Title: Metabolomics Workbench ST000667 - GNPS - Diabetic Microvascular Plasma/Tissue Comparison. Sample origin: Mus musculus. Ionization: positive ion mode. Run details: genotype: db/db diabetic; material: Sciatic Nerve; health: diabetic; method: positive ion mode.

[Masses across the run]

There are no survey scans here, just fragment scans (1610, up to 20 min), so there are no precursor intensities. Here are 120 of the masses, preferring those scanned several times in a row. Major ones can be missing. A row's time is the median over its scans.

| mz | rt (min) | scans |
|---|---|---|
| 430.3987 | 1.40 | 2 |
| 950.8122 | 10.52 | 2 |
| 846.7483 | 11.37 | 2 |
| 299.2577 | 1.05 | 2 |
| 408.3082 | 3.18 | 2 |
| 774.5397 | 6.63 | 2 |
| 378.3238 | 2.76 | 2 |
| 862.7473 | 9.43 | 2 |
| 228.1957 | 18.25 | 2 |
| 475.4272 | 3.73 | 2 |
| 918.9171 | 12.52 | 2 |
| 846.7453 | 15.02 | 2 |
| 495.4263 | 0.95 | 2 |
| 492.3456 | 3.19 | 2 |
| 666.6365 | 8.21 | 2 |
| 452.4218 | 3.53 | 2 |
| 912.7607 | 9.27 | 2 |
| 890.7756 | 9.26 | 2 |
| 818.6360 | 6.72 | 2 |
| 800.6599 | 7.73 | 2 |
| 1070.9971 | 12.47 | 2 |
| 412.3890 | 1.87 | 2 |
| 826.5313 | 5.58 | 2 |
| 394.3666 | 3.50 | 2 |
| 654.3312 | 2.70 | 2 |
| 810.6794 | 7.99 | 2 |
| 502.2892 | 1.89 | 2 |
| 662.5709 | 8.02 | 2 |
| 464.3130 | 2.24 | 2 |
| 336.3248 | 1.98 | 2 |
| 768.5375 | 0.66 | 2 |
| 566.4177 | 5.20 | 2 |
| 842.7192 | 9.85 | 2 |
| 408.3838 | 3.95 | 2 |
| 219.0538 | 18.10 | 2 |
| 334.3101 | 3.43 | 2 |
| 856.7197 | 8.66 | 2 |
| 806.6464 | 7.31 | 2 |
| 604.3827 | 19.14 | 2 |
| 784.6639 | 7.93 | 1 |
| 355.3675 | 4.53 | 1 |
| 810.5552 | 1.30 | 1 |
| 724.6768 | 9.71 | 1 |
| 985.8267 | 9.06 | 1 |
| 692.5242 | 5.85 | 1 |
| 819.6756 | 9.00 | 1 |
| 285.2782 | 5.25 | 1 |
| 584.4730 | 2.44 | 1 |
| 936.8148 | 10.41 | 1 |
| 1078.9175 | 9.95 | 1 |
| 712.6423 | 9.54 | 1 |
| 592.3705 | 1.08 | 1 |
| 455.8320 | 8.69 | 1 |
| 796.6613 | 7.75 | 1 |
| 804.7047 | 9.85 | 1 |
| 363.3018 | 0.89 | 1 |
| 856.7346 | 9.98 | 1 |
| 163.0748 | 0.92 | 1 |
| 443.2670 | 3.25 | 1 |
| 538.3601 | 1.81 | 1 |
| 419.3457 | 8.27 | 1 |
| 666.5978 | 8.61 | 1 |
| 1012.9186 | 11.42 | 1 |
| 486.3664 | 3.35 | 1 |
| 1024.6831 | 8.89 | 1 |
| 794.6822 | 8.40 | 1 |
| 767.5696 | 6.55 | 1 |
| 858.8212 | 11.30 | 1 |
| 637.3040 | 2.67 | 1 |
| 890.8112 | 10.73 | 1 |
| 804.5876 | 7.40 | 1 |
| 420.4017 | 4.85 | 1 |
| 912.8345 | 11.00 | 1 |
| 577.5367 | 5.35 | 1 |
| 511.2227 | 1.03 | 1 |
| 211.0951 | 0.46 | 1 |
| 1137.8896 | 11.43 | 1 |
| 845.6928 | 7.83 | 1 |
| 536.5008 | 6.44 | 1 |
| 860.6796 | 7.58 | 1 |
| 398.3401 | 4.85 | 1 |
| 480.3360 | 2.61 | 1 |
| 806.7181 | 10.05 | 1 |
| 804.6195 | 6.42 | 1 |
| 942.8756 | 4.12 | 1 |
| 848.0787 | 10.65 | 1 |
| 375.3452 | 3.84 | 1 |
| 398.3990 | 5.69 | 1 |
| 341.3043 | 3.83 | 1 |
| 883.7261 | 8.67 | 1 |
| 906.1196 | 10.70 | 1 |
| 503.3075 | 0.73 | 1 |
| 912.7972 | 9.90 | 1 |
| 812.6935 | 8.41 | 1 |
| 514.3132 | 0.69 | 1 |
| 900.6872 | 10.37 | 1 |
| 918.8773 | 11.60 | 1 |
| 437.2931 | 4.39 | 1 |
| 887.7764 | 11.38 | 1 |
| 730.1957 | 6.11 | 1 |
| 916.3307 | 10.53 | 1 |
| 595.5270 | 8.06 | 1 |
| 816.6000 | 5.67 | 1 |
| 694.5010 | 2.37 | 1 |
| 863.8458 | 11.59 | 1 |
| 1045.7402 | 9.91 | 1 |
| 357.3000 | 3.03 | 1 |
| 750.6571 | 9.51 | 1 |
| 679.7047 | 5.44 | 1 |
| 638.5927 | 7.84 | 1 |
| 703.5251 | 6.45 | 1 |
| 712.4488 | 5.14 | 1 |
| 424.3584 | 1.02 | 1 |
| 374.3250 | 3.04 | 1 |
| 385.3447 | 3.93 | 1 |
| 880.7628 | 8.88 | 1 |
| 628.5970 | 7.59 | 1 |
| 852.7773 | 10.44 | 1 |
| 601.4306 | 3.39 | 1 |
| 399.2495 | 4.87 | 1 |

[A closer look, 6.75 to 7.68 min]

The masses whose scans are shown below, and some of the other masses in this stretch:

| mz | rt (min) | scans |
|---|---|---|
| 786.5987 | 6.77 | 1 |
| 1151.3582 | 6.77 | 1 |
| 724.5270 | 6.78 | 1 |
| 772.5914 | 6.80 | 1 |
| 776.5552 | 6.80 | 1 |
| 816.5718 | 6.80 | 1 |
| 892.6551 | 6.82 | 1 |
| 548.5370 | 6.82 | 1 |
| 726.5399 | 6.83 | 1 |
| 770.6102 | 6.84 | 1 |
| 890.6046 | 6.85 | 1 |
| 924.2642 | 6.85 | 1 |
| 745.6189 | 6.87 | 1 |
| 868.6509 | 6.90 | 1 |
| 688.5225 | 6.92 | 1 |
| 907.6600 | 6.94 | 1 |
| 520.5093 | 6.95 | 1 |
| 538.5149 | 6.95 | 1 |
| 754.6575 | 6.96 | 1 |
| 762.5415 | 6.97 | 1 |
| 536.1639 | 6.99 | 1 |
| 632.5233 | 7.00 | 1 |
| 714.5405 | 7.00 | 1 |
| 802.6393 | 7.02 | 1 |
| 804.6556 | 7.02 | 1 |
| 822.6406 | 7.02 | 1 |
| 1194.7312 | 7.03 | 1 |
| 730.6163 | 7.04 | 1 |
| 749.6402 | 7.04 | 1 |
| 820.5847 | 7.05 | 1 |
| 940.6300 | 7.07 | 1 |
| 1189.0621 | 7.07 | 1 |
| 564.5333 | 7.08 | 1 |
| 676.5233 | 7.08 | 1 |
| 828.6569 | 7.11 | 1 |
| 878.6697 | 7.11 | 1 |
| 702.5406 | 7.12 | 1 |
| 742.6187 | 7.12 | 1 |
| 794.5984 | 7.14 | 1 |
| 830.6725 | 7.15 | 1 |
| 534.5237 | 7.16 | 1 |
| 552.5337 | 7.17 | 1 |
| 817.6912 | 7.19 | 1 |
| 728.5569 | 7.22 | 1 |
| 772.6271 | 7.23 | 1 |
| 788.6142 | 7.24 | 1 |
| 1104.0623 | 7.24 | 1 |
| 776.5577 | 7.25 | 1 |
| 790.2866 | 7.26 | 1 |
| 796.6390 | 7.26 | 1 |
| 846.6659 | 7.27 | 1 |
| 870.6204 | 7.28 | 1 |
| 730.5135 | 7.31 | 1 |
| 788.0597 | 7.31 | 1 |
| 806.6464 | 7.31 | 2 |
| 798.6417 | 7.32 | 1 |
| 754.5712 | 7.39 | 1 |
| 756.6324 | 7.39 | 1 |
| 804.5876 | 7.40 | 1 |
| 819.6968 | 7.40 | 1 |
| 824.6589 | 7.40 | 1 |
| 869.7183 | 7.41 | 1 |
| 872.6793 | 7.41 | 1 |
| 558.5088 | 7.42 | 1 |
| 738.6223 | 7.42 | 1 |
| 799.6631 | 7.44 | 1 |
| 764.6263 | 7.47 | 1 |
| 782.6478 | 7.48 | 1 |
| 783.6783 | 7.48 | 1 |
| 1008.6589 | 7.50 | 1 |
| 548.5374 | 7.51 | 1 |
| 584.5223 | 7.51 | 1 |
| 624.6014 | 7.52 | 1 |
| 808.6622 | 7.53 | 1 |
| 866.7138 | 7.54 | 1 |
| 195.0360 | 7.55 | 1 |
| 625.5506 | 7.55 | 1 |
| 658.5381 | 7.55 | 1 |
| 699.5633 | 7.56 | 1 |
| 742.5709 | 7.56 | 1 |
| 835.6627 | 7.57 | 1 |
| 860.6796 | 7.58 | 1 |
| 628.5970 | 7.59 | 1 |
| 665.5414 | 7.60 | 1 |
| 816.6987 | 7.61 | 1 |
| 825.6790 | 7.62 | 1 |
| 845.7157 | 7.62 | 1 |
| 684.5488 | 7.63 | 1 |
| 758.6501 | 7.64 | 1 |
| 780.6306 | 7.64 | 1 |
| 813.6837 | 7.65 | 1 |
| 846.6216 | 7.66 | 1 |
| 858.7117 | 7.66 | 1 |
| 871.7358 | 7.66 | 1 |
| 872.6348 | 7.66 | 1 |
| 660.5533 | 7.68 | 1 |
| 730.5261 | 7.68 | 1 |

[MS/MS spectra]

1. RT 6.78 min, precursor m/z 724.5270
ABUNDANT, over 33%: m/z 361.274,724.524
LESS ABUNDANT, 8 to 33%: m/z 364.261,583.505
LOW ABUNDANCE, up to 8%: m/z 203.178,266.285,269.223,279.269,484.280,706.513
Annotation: Peaks explained: 484.280 C25H43NO6P+, 364.261 C18H39NO4P+, 361.274 C23H37O3+. Tentatively the lipid PE O-36:5 (C41H74NO7P, [M+H]+).

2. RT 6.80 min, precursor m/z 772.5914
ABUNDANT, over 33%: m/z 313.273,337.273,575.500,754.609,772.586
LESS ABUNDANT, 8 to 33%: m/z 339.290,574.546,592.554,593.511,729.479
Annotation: monogalactosyldiacylglycerol; MGDG 16:0_18:2; C43H78O10; [M+NH4]+.

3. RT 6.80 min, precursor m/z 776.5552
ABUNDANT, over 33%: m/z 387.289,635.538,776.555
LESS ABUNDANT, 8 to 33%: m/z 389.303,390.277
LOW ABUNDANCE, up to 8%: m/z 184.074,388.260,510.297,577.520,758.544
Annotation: Losses from the precursor: C2H8NO4P to 635.538. Assigned product ions: 390.277 C20H41NO4P+, 388.260 C20H39NO4P+, 387.289 C25H39O3+. Composition C45H79NO7P+; not identified further.

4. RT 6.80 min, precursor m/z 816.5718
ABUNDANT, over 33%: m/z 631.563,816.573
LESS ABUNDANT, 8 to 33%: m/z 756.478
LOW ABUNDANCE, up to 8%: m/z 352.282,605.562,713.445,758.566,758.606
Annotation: phosphatidylserine; PS 38:2; C44H82NO10P; [M+H]+.

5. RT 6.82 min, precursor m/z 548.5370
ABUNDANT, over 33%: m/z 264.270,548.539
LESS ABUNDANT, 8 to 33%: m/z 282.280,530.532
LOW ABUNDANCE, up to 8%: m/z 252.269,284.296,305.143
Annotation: Peaks explained: 530.532 C36H68NO+, 282.280 C18H36NO+, 264.270 C18H34N+. Composition C36H70NO2+; not identified further. Class: Sphingolipids.

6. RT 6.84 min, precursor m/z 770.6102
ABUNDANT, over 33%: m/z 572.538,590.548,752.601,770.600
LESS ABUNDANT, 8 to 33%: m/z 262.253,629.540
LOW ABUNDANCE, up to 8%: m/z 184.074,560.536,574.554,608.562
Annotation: Losses from the precursor: H2O to 752.601, C6H12O6 to 590.548.

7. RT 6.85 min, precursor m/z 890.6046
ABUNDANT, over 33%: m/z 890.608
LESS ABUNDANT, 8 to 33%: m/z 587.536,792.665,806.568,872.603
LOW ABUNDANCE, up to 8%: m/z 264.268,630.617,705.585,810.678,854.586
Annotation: Losses from the precursor: H2O to 872.603, 2 H2O to 854.586.

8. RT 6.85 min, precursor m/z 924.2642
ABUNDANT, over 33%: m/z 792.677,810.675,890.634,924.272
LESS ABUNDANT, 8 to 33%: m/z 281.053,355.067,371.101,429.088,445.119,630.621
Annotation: Reads as siloxane background ion. A better scan would help confirm this.

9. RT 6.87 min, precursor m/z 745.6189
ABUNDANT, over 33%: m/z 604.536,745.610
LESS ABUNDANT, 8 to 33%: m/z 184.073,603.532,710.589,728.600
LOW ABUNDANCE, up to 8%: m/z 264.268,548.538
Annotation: Losses from the precursor: NH3 to 728.600, H2O + NH3 to 710.589. Ranked ion formulas (unconfirmed): C42H86N2O6P+, score 0.55. The first would be C42H85N2O6P as [M+H]+.

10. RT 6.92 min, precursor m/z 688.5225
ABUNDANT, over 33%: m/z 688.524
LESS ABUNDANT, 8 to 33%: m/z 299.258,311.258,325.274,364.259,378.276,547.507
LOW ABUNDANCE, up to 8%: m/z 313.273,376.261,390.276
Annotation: Fragment formulas: 547.507 C36H67O3+, 378.276 C19H41NO4P+, 325.274 C20H37O3+, 311.258 C19H35O3+. Ion C38H75NO7P+, likely [M+H]+ of C38H74NO7P; structure open.

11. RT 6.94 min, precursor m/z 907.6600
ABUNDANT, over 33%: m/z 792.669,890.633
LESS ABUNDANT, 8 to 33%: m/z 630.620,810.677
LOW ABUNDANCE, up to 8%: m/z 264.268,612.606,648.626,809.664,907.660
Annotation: Fragments: 630.620 C42H80NO2+, 264.268 C18H34N+. Ion C48H95N2O11S+, likely [M+NH4]+ of C48H91NO11S; structure open. Class: Sphingolipids.

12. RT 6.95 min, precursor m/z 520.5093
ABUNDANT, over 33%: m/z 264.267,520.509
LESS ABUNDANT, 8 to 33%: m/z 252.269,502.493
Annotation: Tentatively the lipid Cer 34:1;O2 (C34H67NO3, [M+H-H2O]+).

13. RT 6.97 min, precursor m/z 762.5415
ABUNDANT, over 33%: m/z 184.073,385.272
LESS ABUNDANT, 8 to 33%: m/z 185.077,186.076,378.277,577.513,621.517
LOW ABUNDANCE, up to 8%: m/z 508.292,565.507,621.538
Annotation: Composition C44H77NO7P+; not identified further. Class: Glycerophospholipids.

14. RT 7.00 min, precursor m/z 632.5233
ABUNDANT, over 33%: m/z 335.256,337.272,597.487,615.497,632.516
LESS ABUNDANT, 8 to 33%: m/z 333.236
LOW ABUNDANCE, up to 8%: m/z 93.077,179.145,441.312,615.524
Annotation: Fragment formulas: 615.497 C39H67O5+, 337.272 C21H37O3+. Fragments are those of a diacylglycerol. Mass fits DG 18:2_18:3, C39H66O5, as [M+NH4]+.

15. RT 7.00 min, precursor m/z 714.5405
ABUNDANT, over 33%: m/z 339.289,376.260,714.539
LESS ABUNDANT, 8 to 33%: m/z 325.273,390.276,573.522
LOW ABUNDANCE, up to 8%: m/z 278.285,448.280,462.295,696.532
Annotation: Best ion formula, uncertain: C40H77NO7P+.

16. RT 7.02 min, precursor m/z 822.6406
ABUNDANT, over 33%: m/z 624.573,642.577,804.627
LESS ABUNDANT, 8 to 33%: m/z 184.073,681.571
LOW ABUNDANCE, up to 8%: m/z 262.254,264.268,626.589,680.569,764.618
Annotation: Composition C48H88NO9+; not identified further.

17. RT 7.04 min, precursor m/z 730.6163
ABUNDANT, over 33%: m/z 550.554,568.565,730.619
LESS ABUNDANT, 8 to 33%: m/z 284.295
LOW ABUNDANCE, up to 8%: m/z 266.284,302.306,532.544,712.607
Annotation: Losses from the precursor: C6H10O5 to 568.565, C6H12O6 to 550.554. Fragment formulas: 568.565 C36H74NO3+, 550.554 C36H72NO2+, 284.295 C18H38NO+. Probably HexCer 36:0;O2, C42H83NO8, as [M+H]+.

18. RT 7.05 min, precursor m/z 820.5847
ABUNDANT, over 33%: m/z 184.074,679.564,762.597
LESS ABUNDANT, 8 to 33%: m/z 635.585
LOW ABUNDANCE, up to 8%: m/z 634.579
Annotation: Best ion formula, uncertain: C47H83NO8P+.

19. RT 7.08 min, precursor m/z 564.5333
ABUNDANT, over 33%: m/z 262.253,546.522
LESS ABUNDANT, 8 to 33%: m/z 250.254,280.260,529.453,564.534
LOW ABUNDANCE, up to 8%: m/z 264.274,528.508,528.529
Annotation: Assigned ions: 546.522 C36H68NO2+, 262.253 C18H32N+, 250.254 C17H32N+. Tentatively the lipid Cer 36:2;O2 (C36H69NO3, [M+H]+).

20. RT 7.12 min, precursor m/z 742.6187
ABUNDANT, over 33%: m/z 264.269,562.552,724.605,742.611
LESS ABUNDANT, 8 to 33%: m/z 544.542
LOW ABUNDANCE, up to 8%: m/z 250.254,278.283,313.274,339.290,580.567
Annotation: Assigned ions: 724.605 C43H82NO7+, 264.269 C18H34N+. HexCer 18:1;O2/19:0, C43H83NO8, [M+H]+; hexosylceramide by its class-specific fragments.

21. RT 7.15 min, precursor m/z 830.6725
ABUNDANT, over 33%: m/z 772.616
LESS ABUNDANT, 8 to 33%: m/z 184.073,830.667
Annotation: Best ion formula, uncertain: C47H94N2O7P+. What was isolated is the M+1 isotope of that ion.

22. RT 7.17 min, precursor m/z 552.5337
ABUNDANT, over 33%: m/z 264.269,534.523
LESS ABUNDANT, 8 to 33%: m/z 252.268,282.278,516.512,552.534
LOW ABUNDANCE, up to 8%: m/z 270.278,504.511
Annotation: Lipid: Cer 18:1;O2/17:0 (C35H69NO3, [M+H]+).

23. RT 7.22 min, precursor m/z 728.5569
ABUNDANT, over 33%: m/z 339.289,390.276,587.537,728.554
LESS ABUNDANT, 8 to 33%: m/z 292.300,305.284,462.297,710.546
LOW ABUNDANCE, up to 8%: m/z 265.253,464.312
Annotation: PE O-36:3, C41H78NO7P, [M+H]+ (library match). (ether phosphatidylethanolamine)

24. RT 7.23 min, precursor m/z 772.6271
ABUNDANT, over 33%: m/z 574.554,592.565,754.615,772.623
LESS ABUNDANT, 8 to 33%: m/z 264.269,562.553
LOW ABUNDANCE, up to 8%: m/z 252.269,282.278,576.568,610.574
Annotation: Assigned product ions: 754.615 C44H84NO8+, 592.565 C38H74NO3+, 574.554 C38H72NO2+. Lipid HexCer 38:1;O3 (C44H85NO9, [M+H]+); chains and positions are not fixed.

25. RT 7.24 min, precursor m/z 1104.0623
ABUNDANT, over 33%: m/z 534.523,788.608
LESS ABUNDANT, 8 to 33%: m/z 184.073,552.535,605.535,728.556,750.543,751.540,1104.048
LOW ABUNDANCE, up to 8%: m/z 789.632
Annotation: Elutes with scan 22, and together they fit one molecule, C35H69NO3, as [M+H]+ there and [2M+H]+ here. The ion is then C70H139N2O6+.

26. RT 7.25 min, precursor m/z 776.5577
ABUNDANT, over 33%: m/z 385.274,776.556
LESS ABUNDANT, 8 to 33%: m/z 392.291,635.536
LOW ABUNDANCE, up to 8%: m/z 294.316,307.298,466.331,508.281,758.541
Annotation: Assigned ions: 508.281 C27H43NO6P+, 392.291 C20H43NO4P+. Tentatively the lipid PE O-40:7 (C45H78NO7P, [M+H]+).

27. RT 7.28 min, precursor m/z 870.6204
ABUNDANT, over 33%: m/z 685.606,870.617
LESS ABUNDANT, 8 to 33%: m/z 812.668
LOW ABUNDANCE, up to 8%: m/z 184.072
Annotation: Composition C48H89NO10P+; not identified further. Class: Glycerophospholipids.

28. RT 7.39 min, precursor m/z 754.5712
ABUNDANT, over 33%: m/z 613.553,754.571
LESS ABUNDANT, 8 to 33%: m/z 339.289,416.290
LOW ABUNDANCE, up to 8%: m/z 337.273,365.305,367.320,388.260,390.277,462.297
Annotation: Composition C43H81NO7P+; not identified further. Class: Glycerophospholipids.

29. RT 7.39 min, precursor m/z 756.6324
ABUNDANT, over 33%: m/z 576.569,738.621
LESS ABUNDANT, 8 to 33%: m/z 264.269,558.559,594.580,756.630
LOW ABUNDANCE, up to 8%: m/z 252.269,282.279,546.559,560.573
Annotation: Assigned ions: 738.621 C44H84NO7+, 576.569 C38H74NO2+, 558.559 C38H72NO+, 264.269 C18H34N+. Composition C44H86NO8+; not identified further. Class: Sphingolipids.

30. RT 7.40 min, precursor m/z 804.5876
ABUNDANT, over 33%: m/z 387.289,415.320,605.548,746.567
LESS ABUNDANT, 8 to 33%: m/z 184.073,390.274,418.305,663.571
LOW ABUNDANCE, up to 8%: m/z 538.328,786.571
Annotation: Composition C47H83NO7P+; not identified further. Class: Glycerophospholipids.

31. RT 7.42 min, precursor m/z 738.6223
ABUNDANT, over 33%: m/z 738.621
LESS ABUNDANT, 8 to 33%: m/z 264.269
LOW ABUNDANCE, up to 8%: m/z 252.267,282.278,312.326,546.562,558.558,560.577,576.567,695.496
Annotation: Composition C44H84NO7+; not identified further.

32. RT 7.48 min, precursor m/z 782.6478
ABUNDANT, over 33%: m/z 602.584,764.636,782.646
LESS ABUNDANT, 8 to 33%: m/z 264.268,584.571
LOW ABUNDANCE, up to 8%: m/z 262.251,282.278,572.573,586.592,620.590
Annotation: Ion C46H88NO8+, likely [M+H]+ of C46H87NO8; structure open. Class: Sphingolipids.

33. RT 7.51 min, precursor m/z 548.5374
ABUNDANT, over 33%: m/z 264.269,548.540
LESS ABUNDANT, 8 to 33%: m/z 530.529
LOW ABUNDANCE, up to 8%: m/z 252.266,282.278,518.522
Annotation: Level 3: Cer 18:1;O2/18:0 | C36H71NO3 | [M+H-H2O]+.

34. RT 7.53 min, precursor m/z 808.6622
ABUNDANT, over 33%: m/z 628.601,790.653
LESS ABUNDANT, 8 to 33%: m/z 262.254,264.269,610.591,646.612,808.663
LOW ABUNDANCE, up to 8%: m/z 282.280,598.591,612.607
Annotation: Assigned ions: 790.653 C48H88NO7+, 610.591 C42H76NO+, 264.269 C18H34N+. Ion C48H90NO8+, likely [M+H]+ of C48H89NO8; structure open. Class: Sphingolipids.

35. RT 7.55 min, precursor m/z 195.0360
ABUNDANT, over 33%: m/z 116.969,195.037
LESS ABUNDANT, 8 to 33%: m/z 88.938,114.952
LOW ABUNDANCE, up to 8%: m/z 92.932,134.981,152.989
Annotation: Reads as inorganic or metal-containing ion.

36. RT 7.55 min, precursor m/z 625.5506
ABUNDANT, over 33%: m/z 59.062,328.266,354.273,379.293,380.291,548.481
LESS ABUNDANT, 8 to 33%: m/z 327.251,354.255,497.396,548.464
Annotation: Composition C37H73N2O5+; not identified further. This ion alone may not settle the call.

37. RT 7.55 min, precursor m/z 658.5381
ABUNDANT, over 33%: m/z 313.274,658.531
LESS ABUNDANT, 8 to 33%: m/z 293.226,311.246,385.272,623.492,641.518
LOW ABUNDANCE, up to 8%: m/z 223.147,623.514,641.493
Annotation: Losses from the precursor: NH3 to 641.518. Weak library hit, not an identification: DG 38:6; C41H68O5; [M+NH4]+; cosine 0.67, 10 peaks. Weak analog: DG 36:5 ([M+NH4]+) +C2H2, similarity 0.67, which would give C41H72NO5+.

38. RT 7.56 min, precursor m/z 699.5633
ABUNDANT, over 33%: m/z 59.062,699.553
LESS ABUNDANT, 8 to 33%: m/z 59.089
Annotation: Composition C43H75N2O5+; not identified further. This ion alone may not settle the call.

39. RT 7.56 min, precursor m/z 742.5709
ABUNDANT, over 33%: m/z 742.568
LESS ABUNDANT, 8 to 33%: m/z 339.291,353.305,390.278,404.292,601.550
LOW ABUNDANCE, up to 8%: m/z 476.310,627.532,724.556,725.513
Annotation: Ranked ion formulas (unconfirmed): C40H82NNaO7P+, score 0.27. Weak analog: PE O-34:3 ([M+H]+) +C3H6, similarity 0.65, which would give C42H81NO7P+.

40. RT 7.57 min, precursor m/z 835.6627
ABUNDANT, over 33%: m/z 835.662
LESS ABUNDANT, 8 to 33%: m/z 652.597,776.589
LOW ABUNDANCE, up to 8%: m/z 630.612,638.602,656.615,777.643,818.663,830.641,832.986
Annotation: Lipid SM 42:2;O2 (C47H93N2O6P, [M+Na]+); chains and positions are not fixed.

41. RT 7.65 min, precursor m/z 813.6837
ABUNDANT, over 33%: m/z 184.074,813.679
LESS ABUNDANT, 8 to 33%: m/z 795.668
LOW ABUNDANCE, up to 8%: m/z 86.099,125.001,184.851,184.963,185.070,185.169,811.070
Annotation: Appears at about the same time as scan 40, and the two masses fit one molecule, C47H93N2O6P, as [M+Na]+ there and [M+H]+ here. SM 42:2;O2, C47H93N2O6P, [M+H]+; sphingomyelin by its class-specific fragments.

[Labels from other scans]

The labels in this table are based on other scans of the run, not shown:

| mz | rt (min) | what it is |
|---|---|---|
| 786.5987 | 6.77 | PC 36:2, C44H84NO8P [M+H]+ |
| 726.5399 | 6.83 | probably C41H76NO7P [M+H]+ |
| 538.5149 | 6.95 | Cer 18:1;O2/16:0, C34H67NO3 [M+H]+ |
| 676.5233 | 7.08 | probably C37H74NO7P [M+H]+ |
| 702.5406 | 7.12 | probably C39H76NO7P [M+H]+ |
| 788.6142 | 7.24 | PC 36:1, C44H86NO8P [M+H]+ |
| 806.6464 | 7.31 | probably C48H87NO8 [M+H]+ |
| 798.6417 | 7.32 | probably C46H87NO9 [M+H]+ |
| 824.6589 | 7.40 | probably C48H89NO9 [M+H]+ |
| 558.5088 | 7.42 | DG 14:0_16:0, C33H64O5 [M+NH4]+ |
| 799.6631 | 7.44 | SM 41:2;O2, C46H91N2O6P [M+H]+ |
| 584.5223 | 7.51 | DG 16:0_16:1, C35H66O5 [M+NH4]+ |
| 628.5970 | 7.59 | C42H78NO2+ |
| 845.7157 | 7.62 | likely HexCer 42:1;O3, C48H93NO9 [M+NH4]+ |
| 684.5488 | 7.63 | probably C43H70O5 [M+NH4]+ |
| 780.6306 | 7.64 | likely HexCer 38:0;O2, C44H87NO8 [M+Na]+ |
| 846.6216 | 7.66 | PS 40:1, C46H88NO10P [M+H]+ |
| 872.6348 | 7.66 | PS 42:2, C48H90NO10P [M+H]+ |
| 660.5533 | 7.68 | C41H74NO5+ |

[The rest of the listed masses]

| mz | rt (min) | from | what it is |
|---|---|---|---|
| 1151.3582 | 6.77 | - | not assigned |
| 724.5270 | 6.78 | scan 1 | tentatively PE O-36:5, C41H74NO7P [M+H]+ |
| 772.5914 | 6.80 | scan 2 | MGDG 16:0_18:2, C43H78O10 [M+NH4]+ |
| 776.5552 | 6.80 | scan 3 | C45H79NO7P+ |
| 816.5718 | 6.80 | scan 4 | PS 38:2, C44H82NO10P [M+H]+ |
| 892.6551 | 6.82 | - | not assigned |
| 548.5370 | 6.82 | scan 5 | C36H70NO2+ |
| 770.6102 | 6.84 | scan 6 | not assigned |
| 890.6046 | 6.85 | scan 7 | not assigned |
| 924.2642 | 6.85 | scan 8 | probably a siloxane background ion |
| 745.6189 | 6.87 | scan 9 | not assigned |
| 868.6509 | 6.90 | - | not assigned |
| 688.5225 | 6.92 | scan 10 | probably C38H74NO7P [M+H]+ |
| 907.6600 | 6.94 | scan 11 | probably C48H91NO11S [M+NH4]+ |
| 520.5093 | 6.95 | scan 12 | tentatively Cer 34:1;O2, C34H67NO3 [M+H-H2O]+ |
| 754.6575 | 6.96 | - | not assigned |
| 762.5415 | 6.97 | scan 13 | C44H77NO7P+ |
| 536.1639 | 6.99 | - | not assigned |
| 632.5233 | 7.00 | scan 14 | DG 18:2_18:3, C39H66O5 [M+NH4]+ |
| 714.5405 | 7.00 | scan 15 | tentatively C40H77NO7P+ |
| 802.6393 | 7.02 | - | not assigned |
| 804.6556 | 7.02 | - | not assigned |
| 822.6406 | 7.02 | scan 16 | C48H88NO9+ |
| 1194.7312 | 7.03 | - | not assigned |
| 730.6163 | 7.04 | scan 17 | likely HexCer 36:0;O2, C42H83NO8 [M+H]+ |
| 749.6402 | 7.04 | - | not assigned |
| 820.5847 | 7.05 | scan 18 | tentatively C47H83NO8P+ |
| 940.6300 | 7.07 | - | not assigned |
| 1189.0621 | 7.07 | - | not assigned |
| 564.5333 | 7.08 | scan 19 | tentatively Cer 36:2;O2, C36H69NO3 [M+H]+ |
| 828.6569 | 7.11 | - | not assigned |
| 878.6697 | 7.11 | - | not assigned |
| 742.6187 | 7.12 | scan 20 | HexCer 18:1;O2/19:0, C43H83NO8 [M+H]+ |
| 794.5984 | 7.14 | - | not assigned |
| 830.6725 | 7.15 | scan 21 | perhaps an isotope peak of C47H94N2O7P+ |
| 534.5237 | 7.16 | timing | probably [M+H-H2O]+ of the molecule that gives 552.5337 (Cer 18:1;O2/17:0) |
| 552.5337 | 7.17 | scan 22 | Cer 18:1;O2/17:0, C35H69NO3 [M+H]+ |
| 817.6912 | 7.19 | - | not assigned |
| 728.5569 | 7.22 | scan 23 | putatively PE O-36:3, C41H78NO7P [M+H]+ |
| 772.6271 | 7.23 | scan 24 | HexCer 38:1;O3, C44H85NO9 [M+H]+ |
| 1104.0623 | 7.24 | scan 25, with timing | probably [2M+H]+ of the molecule that gives 552.5337 (Cer 18:1;O2/17:0) |
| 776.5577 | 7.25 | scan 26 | tentatively PE O-40:7, C45H78NO7P [M+H]+ |
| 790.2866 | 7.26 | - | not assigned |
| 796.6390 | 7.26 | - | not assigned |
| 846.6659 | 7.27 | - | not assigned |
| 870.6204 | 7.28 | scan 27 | C48H89NO10P+ |
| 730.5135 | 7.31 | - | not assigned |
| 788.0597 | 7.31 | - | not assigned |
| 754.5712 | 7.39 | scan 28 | C43H81NO7P+ |
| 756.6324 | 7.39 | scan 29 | C44H86NO8+ |
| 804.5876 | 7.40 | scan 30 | C47H83NO7P+ |
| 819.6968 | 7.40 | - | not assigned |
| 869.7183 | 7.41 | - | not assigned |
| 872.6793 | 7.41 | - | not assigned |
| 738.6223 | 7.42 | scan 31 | C44H84NO7+ |
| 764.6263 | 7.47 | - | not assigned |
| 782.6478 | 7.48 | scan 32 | probably C46H87NO8 [M+H]+ |
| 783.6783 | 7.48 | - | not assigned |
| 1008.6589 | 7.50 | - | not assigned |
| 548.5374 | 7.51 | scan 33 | Cer 18:1;O2/18:0, C36H71NO3 [M+H-H2O]+ |
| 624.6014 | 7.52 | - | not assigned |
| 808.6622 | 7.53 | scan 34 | probably C48H89NO8 [M+H]+ |
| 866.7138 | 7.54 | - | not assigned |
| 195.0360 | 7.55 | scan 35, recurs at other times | probably an inorganic or metal-containing ion (perhaps background, or a peak's tail) |
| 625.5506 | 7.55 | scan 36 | probably C37H73N2O5+ |
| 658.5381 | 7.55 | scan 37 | not assigned |
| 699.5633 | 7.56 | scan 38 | probably C43H75N2O5+ |
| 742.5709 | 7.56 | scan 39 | not assigned |
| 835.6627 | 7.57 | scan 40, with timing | probably [M+Na]+ of the molecule that gives 813.6837 (SM 42:2;O2) |
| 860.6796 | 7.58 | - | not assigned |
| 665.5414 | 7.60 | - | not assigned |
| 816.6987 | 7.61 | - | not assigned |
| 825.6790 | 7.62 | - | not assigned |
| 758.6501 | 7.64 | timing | probably [M+H]+ of the molecule that gives 780.6306 (likely HexCer 38:0;O2) |
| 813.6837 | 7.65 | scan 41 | SM 42:2;O2, C47H93N2O6P [M+H]+ |
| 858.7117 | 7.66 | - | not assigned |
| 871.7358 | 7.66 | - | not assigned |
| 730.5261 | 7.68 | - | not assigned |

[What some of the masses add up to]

- At 7.17 min, 3 masses probably come from one molecule, Cer 18:1;O2/17:0 (C35H69NO3): 552.5337 [M+H]+, 534.5237 [M+H-H2O]+ and 1104.0623 [2M+H]+.
- At 7.64 min, 2 masses probably come from one molecule, likely HexCer 38:0;O2 (C44H87NO8): 780.6306 [M+Na]+ and 758.6501 [M+H]+.
- At 7.65 min, 2 masses probably come from one molecule, SM 42:2;O2 (C47H93N2O6P): 813.6837 [M+H]+ and 835.6627 [M+Na]+.